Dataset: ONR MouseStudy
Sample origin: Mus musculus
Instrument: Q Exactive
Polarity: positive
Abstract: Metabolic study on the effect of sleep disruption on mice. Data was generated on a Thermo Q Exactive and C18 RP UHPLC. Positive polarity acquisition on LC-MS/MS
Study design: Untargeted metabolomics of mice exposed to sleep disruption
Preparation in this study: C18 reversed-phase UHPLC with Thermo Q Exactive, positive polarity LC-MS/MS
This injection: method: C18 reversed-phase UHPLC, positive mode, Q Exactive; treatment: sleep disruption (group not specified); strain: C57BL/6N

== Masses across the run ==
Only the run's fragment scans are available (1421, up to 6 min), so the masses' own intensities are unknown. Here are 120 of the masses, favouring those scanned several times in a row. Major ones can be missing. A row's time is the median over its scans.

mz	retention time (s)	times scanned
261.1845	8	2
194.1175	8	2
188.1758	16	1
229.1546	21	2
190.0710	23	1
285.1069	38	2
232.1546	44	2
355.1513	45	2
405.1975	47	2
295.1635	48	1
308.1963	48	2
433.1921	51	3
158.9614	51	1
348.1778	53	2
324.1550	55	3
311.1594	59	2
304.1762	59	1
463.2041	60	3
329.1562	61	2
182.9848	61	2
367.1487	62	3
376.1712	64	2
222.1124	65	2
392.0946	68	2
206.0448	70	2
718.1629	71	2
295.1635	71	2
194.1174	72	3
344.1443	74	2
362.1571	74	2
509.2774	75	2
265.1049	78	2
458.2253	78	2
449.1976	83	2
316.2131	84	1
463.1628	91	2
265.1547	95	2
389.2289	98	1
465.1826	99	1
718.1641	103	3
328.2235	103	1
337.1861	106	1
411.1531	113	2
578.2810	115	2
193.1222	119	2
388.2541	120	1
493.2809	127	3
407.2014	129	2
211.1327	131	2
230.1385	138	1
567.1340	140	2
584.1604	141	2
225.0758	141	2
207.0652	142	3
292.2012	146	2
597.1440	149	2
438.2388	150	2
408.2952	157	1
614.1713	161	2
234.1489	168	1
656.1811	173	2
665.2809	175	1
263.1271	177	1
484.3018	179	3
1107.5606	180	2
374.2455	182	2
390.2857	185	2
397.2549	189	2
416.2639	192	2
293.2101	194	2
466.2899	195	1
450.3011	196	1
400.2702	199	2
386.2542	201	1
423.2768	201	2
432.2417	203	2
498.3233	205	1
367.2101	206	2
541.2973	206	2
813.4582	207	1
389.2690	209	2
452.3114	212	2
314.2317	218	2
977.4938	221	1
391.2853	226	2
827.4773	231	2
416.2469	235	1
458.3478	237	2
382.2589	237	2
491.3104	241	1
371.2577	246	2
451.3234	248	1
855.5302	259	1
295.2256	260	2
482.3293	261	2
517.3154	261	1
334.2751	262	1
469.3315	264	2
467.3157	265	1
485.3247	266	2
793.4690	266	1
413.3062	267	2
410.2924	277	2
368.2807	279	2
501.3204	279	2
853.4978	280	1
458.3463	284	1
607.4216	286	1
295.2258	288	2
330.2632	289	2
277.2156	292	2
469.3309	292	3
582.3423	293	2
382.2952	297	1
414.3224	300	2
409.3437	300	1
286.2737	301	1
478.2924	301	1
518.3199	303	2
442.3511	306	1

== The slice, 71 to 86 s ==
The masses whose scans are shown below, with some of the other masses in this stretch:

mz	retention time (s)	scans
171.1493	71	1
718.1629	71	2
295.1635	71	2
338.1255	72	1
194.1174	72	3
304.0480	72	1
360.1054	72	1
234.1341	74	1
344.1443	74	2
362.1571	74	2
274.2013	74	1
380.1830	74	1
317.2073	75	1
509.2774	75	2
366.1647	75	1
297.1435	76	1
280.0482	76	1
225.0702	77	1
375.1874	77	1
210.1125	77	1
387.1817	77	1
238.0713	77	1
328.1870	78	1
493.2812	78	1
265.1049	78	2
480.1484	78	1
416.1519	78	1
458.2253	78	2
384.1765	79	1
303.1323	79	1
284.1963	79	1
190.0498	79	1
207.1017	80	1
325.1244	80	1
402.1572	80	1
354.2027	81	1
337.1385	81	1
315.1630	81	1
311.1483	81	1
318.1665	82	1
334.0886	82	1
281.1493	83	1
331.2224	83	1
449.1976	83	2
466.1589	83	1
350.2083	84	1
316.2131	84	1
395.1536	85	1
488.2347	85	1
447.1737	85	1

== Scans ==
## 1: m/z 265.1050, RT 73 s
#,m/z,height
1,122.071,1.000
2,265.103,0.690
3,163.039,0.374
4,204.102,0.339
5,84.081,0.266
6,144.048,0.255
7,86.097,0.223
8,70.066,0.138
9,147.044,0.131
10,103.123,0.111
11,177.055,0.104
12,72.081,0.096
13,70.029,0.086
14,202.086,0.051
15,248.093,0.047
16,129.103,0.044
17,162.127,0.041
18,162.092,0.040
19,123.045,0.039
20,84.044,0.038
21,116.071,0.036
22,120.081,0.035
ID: Small ions: 103.123 C5H15N2+, 86.097 C5H12N+, 84.081 C5H10N+, 72.081 C4H10N+, 70.066 C4H8N+, 70.029 C3H4NO+. Possible markers: 86.097 (leucine or isoleucine immonium), 84.081 (lysine or pipecolate immonium).

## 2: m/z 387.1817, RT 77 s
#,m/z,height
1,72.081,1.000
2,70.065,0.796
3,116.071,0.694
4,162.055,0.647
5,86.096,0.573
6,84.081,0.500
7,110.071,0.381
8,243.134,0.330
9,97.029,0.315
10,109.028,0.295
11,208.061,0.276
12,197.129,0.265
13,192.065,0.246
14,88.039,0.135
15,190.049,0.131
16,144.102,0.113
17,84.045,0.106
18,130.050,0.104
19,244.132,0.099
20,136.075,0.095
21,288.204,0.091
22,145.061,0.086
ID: Small ions: 130.050 C5H8NO3+, 116.071 C5H10NO2+, 109.028 C6H5O2+, 97.029 C5H5O2+, 88.039 C3H6NO2+, 86.096 C5H12N+, 84.081 C5H10N+, 84.045 C4H6NO+, 72.081 C4H10N+, 70.065 C4H8N+. Possible markers: 86.096 (leucine or isoleucine immonium), 84.081 (lysine or pipecolate immonium), 70.065 (proline immonium).

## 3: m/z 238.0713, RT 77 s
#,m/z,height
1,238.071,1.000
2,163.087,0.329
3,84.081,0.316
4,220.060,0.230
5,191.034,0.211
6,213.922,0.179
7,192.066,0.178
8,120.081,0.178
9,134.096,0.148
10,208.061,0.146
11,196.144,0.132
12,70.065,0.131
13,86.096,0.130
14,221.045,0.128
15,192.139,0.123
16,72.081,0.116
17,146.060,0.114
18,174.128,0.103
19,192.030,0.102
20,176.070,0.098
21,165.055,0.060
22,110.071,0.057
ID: Best ion formula, uncertain: C11H12NO5+. (p = 0.70).
Peaks:
- 238.071 = C11H12NO5+ (precursor)
- 221.045 = C11H9O5+ (NH3 lost)
- 220.060 = C11H10NO4+ (H2O lost)
- 208.061 = C10H10NO4+ (CH2O lost)
- 192.066 = C10H10NO3+ (CH2O2 lost)
- 192.030 = C9H6NO4+ (C2H6O lost)
- 191.034 = C10H7O4+ (CH5NO lost)
- 176.070 = C10H10NO2+ (CH2O3 lost)
- 165.055 = C9H9O3+ (C2H3NO2 lost)
- 146.060 = C9H8NO+ (C2H4O4 lost)
- 120.081 = C8H10N+
- 70.065 = C4H8N+

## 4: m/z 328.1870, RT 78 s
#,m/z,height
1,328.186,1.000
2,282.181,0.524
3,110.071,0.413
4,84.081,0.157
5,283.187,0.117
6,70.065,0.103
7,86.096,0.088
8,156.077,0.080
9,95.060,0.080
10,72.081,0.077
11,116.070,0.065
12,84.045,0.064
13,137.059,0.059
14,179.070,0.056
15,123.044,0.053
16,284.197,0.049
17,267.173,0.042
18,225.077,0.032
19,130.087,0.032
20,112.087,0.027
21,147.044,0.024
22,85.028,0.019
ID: Ion C15H26N3O5+, likely [M+H]+ of C15H25N3O5; structure open. (p = 0.88). Likely class: Carboxylic acids and derivatives.
Possible structures for C15H25N3O5 [M+H]+ (probability):
- O=C(CCCCCCC(O)CO)NC(Cc1cnc[nH]1)C(=O)O (in silico) 11%
- other 89%
Peaks:
- 328.186 = C15H26N3O5+ (precursor)
- 284.197 = C14H26N3O3+ (CO2 lost)
- 282.181 = C14H24N3O3+ (CH2O2 lost)
- 225.077 = C11H13O5+
- 179.070 = C10H11O3+
- 156.077 = C6H10N3O2+
- 147.044 = C9H7O2+
- 137.059 = C8H9O2+
- 130.087 = C6H12NO2+
- 123.044 = C7H7O2+
- 116.070 = C5H10NO2+
- 112.087 = C5H10N3+
- 110.071 = C5H8N3+
- 95.060 = C5H7N2+
- 86.096 = C5H12N+
- 84.081 = C5H10N+
- 84.045 = C4H6NO+
- 72.081 = C4H10N+
- 70.065 = C4H8N+

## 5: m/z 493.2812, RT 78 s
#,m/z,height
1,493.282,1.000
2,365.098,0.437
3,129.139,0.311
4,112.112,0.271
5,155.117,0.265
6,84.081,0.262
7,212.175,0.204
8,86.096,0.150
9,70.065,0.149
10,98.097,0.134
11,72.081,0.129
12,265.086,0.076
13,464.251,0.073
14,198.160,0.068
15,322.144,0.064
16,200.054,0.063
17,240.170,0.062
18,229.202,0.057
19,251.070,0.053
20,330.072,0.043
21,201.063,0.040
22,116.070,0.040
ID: Ion formula C28H37N4O4+; adduct and structure open. (p = 0.95). Likely class: 2-arylbenzofuran flavonoids.
Peaks:
- 493.282 = C28H37N4O4+ (precursor)
- 322.144 = C20H20NO3+
- 265.086 = C17H13O3+
- 251.070 = C16H11O3+
- 240.170 = C12H22N3O2+
- 229.202 = C11H25N4O+
- 212.175 = C11H22N3O+
- 200.054 = C6H8N4O4+•
- 198.160 = C10H20N3O+
- 155.117 = C8H15N2O+
- 129.139 = C7H17N2+
- 116.070 = C5H10NO2+
- 112.112 = C7H14N+
- 98.097 = C6H12N+
- 86.096 = C5H12N+
- 84.081 = C5H10N+
- 72.081 = C4H10N+
- 70.065 = C4H8N+

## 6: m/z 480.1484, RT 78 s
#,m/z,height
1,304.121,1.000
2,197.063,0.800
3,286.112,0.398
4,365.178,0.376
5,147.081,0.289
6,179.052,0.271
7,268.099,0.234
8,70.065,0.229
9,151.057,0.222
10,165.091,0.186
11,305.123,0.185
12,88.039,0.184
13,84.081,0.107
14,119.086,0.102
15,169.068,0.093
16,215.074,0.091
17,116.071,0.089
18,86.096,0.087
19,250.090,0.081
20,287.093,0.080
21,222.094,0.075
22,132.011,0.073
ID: Small ions: 119.086 C9H11+, 116.071 C5H10NO2+, 88.039 C3H6NO2+, 86.096 C5H12N+, 84.081 C5H10N+, 70.065 C4H8N+. Possible markers: 70.065 (proline immonium).

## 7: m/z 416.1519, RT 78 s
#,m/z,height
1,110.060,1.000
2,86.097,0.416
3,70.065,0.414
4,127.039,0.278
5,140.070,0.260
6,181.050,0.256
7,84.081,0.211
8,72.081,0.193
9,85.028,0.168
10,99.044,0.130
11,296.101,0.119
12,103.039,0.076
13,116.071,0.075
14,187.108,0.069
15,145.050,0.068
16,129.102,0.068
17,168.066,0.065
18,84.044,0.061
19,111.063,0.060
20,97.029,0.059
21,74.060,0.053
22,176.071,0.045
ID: Ion C18H26NO10+, likely [M+H]+ of C18H25NO10; structure open. (p = 0.94).
Possible structures for C18H25NO10 [M+H]+ (probability):
- CC(O)(CC(=O)O)CC(=O)OCC1OC(Oc2ccc(N)cc2)C(O)C(O)C1O (in silico) 10%
- other 90%
Peaks:
- 181.050 = C9H9O4+
- 176.071 = C10H10NO2+
- 168.066 = C8H10NO3+
- 145.050 = C6H9O4+
- 140.070 = C7H10NO2+
- 127.039 = C6H7O3+
- 116.071 = C5H10NO2+
- 110.060 = C6H8NO+
- 103.039 = C4H7O3+
- 99.044 = C5H7O2+
- 97.029 = C5H5O2+
- 86.097 = C5H12N+
- 85.028 = C4H5O2+
- 84.081 = C5H10N+
- 84.044 = C4H6NO+
- 74.060 = C3H8NO+
- 72.081 = C4H10N+
- 70.065 = C4H8N+

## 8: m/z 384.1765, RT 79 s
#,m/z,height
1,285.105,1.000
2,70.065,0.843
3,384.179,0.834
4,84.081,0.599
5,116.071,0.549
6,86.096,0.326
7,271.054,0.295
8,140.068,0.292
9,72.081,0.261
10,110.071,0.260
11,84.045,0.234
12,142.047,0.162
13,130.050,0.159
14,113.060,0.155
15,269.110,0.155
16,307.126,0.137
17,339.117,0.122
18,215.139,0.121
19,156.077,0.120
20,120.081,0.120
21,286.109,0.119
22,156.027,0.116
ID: Best ion formula, uncertain: C17H26N3O7+. This ion alone may not settle the call. (p = 0.83).
Peaks:
- 384.179 = C17H26N3O7+ (precursor)
- 339.117 = C15H19N2O7+ (C2H7N lost)
- 215.139 = C10H19N2O3+
- 156.077 = C6H10N3O2+
- 130.050 = C5H8NO3+
- 120.081 = C8H10N+
- 116.071 = C5H10NO2+
- 113.060 = C6H9O2+
- 110.071 = C5H8N3+
- 86.096 = C5H12N+
- 84.081 = C5H10N+
- 84.045 = C4H6NO+
- 72.081 = C4H10N+
- 70.065 = C4H8N+

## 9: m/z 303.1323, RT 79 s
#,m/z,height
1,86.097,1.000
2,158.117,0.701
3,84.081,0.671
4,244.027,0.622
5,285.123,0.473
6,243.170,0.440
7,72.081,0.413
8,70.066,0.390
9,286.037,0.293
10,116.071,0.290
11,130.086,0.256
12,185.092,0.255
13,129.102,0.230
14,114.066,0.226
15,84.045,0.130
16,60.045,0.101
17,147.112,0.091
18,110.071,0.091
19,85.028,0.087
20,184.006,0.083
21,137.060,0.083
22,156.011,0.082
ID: Best ion formula, uncertain: C16H19N2O4+. A better scan would help confirm this. (p = 0.68).
Peaks:
- 285.123 = C16H17N2O3+ (H2O lost)
- 185.092 = C8H13N2O3+
- 137.060 = C8H9O2+
- 130.086 = C6H12NO2+
- 129.102 = C6H13N2O+
- 116.071 = C5H10NO2+
- 86.097 = C5H12N+
- 85.028 = C4H5O2+
- 84.081 = C5H10N+
- 84.045 = C4H6NO+
- 72.081 = C4H10N+
- 70.066 = C4H8N+
- 60.045 = C2H6NO+

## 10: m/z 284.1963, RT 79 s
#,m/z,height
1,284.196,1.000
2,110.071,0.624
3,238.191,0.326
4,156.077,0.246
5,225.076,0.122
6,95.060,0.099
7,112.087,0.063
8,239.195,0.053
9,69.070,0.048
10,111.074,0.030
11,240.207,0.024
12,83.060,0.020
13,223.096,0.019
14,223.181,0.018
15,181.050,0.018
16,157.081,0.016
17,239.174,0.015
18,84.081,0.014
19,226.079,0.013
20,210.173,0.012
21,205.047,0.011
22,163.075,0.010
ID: Level 3: related to the [M+H]+ ion of a known compound, CCCCCC(CC)NC(Cc1cnc[nH]1)C(=O)O, with +O (+15.9949 Da). That gives C14H25N3O3 ([M+H]+). Suggests an extra oxygen (hydroxylated or oxidized form). The formula is firmer than the structure.
Peaks:
- 284.196 = C14H26N3O3+ (precursor)
- 240.207 = C13H26N3O+ (CO2 lost)
- 238.191 = C13H24N3O+ (CH2O2 lost)
- 156.077 = C6H10N3O2+
- 112.087 = C5H10N3+
- 110.071 = C5H8N3+
- 95.060 = C5H7N2+
- 83.060 = C4H7N2+

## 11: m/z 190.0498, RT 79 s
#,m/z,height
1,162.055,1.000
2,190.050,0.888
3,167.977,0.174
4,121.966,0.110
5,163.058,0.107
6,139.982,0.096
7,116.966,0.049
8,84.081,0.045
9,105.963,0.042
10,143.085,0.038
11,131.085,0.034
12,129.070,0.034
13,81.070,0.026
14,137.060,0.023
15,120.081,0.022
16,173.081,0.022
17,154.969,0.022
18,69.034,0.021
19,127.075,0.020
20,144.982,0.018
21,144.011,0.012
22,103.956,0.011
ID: Tentatively Kynurenic acid, O=C(O)c1cc(=O)c2ccccc2[nH]1 (C10H7NO3, [M+H]+). (p = 0.60). Likely class: Quinolines and derivatives.
Possible structures for C10H7NO3 [M+H]+ (probability):
- Kynurenic acid, O=C(O)c1cc(=O)c2ccccc2[nH]1 60%
- other 40%
Peaks:
- 190.050 = C10H8NO3+ (precursor)
- 162.055 = C9H8NO2+ (CO lost)

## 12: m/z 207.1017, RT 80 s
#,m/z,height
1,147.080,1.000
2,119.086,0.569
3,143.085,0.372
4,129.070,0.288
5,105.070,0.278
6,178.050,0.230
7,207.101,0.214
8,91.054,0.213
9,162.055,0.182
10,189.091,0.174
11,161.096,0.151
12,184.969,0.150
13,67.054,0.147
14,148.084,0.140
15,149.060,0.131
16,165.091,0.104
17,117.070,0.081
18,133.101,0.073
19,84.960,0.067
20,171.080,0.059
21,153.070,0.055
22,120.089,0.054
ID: Ion formula C12H15O3+; adduct and structure open. (p = 1.00).
Peaks:
- 207.101 = C12H15O3+ (precursor)
- 189.091 = C12H13O2+ (H2O lost)
- 171.080 = C12H11O+ (2 H2O lost)
- 165.091 = C10H13O2+ (C2H2O lost)
- 161.096 = C11H13O+ (CH2O2 lost)
- 153.070 = C12H9+ (3 H2O lost)
- 149.060 = C9H9O2+ (C3H6O lost)
- 147.080 = C10H11O+ (C2H4O2 lost)
- 143.085 = C11H11+ (CH2O2 + H2O lost)
- 133.101 = C10H13+ (C2H2O3 lost)
- 129.070 = C10H9+ (C2H6O3 lost)
- 119.086 = C9H11+ (C3H4O3 lost)
- 117.070 = C9H9+ (C3H6O3 lost)
- 105.070 = C8H9+
- 91.054 = C7H7+
- 67.054 = C5H7+

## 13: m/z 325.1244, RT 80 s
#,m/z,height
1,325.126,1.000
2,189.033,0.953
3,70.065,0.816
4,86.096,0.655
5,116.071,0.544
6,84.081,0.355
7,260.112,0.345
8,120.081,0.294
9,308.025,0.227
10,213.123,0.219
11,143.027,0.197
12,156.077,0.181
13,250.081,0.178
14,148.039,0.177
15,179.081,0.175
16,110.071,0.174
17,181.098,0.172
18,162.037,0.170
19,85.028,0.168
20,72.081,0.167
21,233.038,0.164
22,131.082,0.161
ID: Tentative formulas, best first: C12H25N2O4S2+ 0.09. Small ions: 131.082 C5H11N2O2+, 120.081 C8H10N+, 116.071 C5H10NO2+, 86.096 C5H12N+, 85.028 C4H5O2+, 84.081 C5H10N+, 72.081 C4H10N+, 70.065 C4H8N+. Possible markers: 120.081 (phenylalanine immonium), 86.096 (leucine or isoleucine immonium), 84.081 (lysine or pipecolate immonium).

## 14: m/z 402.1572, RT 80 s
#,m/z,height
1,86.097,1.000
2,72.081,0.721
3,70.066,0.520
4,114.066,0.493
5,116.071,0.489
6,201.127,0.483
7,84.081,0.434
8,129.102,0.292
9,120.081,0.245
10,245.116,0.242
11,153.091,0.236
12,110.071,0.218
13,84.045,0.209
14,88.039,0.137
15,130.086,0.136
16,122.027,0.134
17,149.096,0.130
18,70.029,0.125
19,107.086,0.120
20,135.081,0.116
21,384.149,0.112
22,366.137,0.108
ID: Tentative formulas, best first: C20H25N3O4P+ 0.78. If right, neutral C20H24N3O4P, [M+H]+. If C20H25N3O4P+: assigned product ions: 384.149 C20H23N3O3P+, 201.127 C14H17O+, 149.096 C10H13O+, 135.081 C9H11O+, 129.102 C6H13N2O+, 120.081 C8H10N+, 114.066 C4H8N3O+, 110.071 C5H8N3+, 107.086 C8H11+, 86.097 C5H12N+, 84.081 C5H10N+, 84.045 C4H6NO+, 72.081 C4H10N+, 70.066 C4H8N+, 70.029 C3H4NO+. Mass differences fit 2 H2O to 366.137.

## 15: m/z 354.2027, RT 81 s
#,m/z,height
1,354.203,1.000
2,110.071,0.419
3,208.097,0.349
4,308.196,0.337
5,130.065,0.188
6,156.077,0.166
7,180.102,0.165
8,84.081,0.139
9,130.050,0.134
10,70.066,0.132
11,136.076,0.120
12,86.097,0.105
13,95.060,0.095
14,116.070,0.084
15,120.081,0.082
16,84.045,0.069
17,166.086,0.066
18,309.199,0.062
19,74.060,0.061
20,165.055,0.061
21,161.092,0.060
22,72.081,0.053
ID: Ion C17H28N3O5+, likely [M+H]+ of C17H27N3O5; structure open. (p = 0.71).
Peaks:
- 354.203 = C17H28N3O5+ (precursor)
- 308.196 = C16H26N3O3+ (CH2O2 lost)
- 208.097 = C11H14NO3+
- 180.102 = C10H14NO2+
- 166.086 = C9H12NO2+
- 165.055 = C9H9O3+
- 161.092 = C6H13N2O3+
- 156.077 = C6H10N3O2+
- 136.076 = C8H10NO+
- 130.065 = C9H8N+
- 130.050 = C5H8NO3+
- 120.081 = C8H10N+
- 116.070 = C5H10NO2+
- 110.071 = C5H8N3+
- 95.060 = C5H7N2+
- 86.097 = C5H12N+
- 84.081 = C5H10N+
- 84.045 = C4H6NO+
- 74.060 = C3H8NO+
- 72.081 = C4H10N+
- 70.066 = C4H8N+

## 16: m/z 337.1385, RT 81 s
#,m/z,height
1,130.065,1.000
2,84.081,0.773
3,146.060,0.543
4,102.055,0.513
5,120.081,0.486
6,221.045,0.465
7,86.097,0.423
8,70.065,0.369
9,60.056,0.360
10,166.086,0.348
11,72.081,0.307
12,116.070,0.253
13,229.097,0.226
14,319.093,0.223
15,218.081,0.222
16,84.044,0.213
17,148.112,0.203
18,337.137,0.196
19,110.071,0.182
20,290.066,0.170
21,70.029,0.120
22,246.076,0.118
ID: Ion C16H21N2O6+, likely [M+H]+ of C16H20N2O6; structure open. A better scan would help confirm this. (p = 0.83).
Peaks:
- 337.137 = C16H21N2O6+ (precursor)
- 246.076 = C13H12NO4+ (C3H9NO2 lost)
- 229.097 = C13H13N2O2+
- 221.045 = C11H9O5+
- 218.081 = C12H12NO3+
- 166.086 = C9H12NO2+
- 148.112 = C10H14N+
- 146.060 = C9H8NO+
- 130.065 = C9H8N+
- 120.081 = C8H10N+
- 116.070 = C5H10NO2+
- 102.055 = C4H8NO2+
- 86.097 = C5H12N+
- 84.081 = C5H10N+
- 84.044 = C4H6NO+
- 72.081 = C4H10N+
- 70.065 = C4H8N+
- 70.029 = C3H4NO+

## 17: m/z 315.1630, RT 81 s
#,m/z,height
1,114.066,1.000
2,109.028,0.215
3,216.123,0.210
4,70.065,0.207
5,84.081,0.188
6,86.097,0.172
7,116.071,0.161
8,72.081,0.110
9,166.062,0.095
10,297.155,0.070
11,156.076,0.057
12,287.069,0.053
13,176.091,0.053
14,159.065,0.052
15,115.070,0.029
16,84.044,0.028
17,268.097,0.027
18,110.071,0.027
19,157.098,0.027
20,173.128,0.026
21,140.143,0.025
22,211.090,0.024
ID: Small ions: 116.071 C5H10NO2+, 86.097 C5H12N+, 84.081 C5H10N+, 72.081 C4H10N+, 70.065 C4H8N+. Possible markers: 86.097 (leucine or isoleucine immonium), 84.081 (lysine or pipecolate immonium), 70.065 (proline immonium).

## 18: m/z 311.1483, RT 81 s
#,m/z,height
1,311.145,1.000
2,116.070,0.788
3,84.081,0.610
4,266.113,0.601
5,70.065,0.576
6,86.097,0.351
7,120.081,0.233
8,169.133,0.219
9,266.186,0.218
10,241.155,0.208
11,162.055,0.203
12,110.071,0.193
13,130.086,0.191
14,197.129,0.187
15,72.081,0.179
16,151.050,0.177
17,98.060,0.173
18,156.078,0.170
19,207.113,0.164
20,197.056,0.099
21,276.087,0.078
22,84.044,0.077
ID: Small ions: 130.086 C6H12NO2+, 120.081 C8H10N+, 116.070 C5H10NO2+, 110.071 C5H8N3+, 98.060 C5H8NO+, 86.097 C5H12N+, 84.081 C5H10N+, 84.044 C4H6NO+, 72.081 C4H10N+, 70.065 C4H8N+. Possible markers: 120.081 (phenylalanine immonium), 110.071 (histidine immonium), 86.097 (leucine or isoleucine immonium).

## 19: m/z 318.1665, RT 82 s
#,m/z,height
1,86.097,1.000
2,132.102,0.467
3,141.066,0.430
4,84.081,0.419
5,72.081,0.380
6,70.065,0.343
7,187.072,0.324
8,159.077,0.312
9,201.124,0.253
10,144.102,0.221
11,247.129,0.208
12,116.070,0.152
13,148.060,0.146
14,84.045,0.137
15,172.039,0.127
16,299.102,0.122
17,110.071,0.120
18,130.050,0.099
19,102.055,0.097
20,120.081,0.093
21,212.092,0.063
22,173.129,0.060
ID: Ion C13H24N3O6+, likely [M+H]+ of C13H23N3O6; structure open. (p = 0.94).
Possible structures for C13H23N3O6 [M+H]+ (probability):
- Glu-Gly-Ile, CCC(C)C(NC(=O)CNC(=O)C(N)CCC(=O)O)C(=O)O 9%
- Glu-Gly-Leu, CC(C)CC(NC(=O)CNC(=O)C(N)CCC(=O)O)C(=O)O 4%
- Gly-Glu-Ile, CCC(C)C(NC(=O)C(CCC(=O)O)NC(=O)CN)C(=O)O 4%
- Gly-Glu-Leu, CC(C)CC(NC(=O)C(CCC(=O)O)NC(=O)CN)C(=O)O 3%
- other 80%
Peaks:
- 247.129 = C10H19N2O5+ (C3H5NO lost)
- 212.092 = C10H14NO4+
- 201.124 = C9H17N2O3+
- 187.072 = C7H11N2O4+
- 173.129 = C8H17N2O2+
- 172.039 = C10H6NO2+
- 159.077 = C6H11N2O3+
- 148.060 = C5H10NO4+
- 144.102 = C7H14NO2+
- 141.066 = C6H9N2O2+
- 132.102 = C6H14NO2+
- 130.050 = C5H8NO3+
- 120.081 = C8H10N+
- 116.070 = C5H10NO2+
- 110.071 = C5H8N3+
- 102.055 = C4H8NO2+
- 86.097 = C5H12N+
- 84.081 = C5H10N+
- 84.045 = C4H6NO+
- 72.081 = C4H10N+
- 70.065 = C4H8N+

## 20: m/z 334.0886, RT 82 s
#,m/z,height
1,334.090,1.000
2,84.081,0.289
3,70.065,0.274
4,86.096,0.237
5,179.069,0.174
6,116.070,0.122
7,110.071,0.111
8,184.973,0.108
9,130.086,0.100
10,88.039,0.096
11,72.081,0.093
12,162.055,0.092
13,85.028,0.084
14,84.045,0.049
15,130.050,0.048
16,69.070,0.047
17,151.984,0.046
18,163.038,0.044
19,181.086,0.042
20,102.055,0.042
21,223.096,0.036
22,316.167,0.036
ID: Tentative formulas, best first: C11H16N3O9+ 0.28; C12H20N3O4S2+ 0.13. Small ions: 130.086 C6H12NO2+, 130.050 C5H8NO3+, 116.070 C5H10NO2+, 102.055 C4H8NO2+, 88.039 C3H6NO2+, 86.096 C5H12N+, 85.028 C4H5O2+, 84.081 C5H10N+, 84.045 C4H6NO+, 72.081 C4H10N+, 70.065 C4H8N+, 69.070 C5H9+. Possible markers: 86.096 (leucine or isoleucine immonium), 84.081 (lysine or pipecolate immonium), 84.045 (glutamate or glutamine fragment).

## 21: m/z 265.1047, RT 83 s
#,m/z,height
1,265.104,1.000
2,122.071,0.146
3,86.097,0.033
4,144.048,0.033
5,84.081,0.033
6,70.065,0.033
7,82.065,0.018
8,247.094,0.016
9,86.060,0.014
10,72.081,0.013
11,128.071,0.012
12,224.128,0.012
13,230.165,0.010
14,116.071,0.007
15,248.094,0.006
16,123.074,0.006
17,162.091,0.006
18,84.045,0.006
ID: Mass differences fit H2O to 247.094. Small ions: 86.097 C5H12N+, 86.060 C4H8NO+, 84.081 C5H10N+, 82.065 C5H8N+, 72.081 C4H10N+, 70.065 C4H8N+. Possible markers: 86.097 (leucine or isoleucine immonium), 84.081 (lysine or pipecolate immonium), 70.065 (proline immonium).

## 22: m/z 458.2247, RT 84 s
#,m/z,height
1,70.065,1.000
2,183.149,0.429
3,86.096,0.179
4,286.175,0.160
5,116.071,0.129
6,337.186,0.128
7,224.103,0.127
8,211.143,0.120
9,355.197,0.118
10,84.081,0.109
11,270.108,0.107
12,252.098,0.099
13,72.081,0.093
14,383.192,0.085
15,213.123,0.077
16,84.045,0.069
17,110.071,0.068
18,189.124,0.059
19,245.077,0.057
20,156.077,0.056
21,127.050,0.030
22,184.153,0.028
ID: Ion C19H32N5O8+, likely [M+H]+ of C19H31N5O8; structure open. (p = 0.98). Likely class: Polypeptides.
Peaks:
- 383.192 = C17H27N4O6+ (C2H5NO2 lost)
- 355.197 = C16H27N4O5+
- 286.175 = C13H24N3O4+
- 270.108 = C11H16N3O5+
- 252.098 = C11H14N3O4+
- 245.077 = C9H13N2O6+
- 224.103 = C10H14N3O3+
- 213.123 = C10H17N2O3+
- 211.143 = C11H19N2O2+
- 189.124 = C8H17N2O3+
- 183.149 = C10H19N2O+
- 156.077 = C6H10N3O2+
- 116.071 = C5H10NO2+
- 110.071 = C5H8N3+
- 86.096 = C5H12N+
- 84.081 = C5H10N+
- 84.045 = C4H6NO+
- 72.081 = C4H10N+
- 70.065 = C4H8N+

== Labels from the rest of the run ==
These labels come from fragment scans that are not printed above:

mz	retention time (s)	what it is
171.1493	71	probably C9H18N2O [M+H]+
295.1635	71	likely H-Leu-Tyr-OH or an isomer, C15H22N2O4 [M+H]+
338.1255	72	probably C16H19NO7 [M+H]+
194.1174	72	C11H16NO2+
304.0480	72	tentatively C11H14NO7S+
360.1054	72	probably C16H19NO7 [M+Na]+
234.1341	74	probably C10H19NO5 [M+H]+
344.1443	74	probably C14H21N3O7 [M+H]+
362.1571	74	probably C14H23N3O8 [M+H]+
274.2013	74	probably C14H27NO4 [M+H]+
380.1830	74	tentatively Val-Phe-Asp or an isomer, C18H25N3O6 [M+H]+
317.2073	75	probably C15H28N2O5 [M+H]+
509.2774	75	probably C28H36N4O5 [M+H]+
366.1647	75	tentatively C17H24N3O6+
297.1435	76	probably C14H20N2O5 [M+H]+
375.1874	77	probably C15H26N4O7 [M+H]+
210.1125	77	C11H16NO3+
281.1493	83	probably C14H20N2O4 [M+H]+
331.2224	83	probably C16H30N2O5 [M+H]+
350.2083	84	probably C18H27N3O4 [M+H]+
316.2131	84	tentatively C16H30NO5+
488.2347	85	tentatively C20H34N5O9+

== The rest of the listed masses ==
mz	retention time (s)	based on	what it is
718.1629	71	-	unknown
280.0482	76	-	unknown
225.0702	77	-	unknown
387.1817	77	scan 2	unknown
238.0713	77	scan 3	tentatively C11H12NO5+
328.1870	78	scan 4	probably C15H25N3O5 [M+H]+
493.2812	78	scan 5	C28H37N4O4+
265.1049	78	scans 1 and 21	unknown
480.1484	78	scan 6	unknown
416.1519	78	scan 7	probably C18H25NO10 [M+H]+
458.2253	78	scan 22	probably C19H31N5O8 [M+H]+
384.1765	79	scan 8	tentatively C17H26N3O7+
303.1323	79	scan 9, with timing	tentatively C16H19N2O4+, though it may just be [M+Na]+ of the molecule that gives 281.1493 (C14H20N2O4)
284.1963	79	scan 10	probably C14H25N3O3 [M+H]+
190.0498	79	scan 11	tentatively Kynurenic acid, C10H7NO3 [M+H]+
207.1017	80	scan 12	C12H15O3+
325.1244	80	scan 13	unknown
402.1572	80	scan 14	unknown
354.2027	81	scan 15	probably C17H27N3O5 [M+H]+
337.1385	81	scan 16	probably C16H20N2O6 [M+H]+
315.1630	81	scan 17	unknown
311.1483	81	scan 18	unknown
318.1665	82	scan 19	probably C13H23N3O6 [M+H]+
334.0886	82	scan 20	unknown
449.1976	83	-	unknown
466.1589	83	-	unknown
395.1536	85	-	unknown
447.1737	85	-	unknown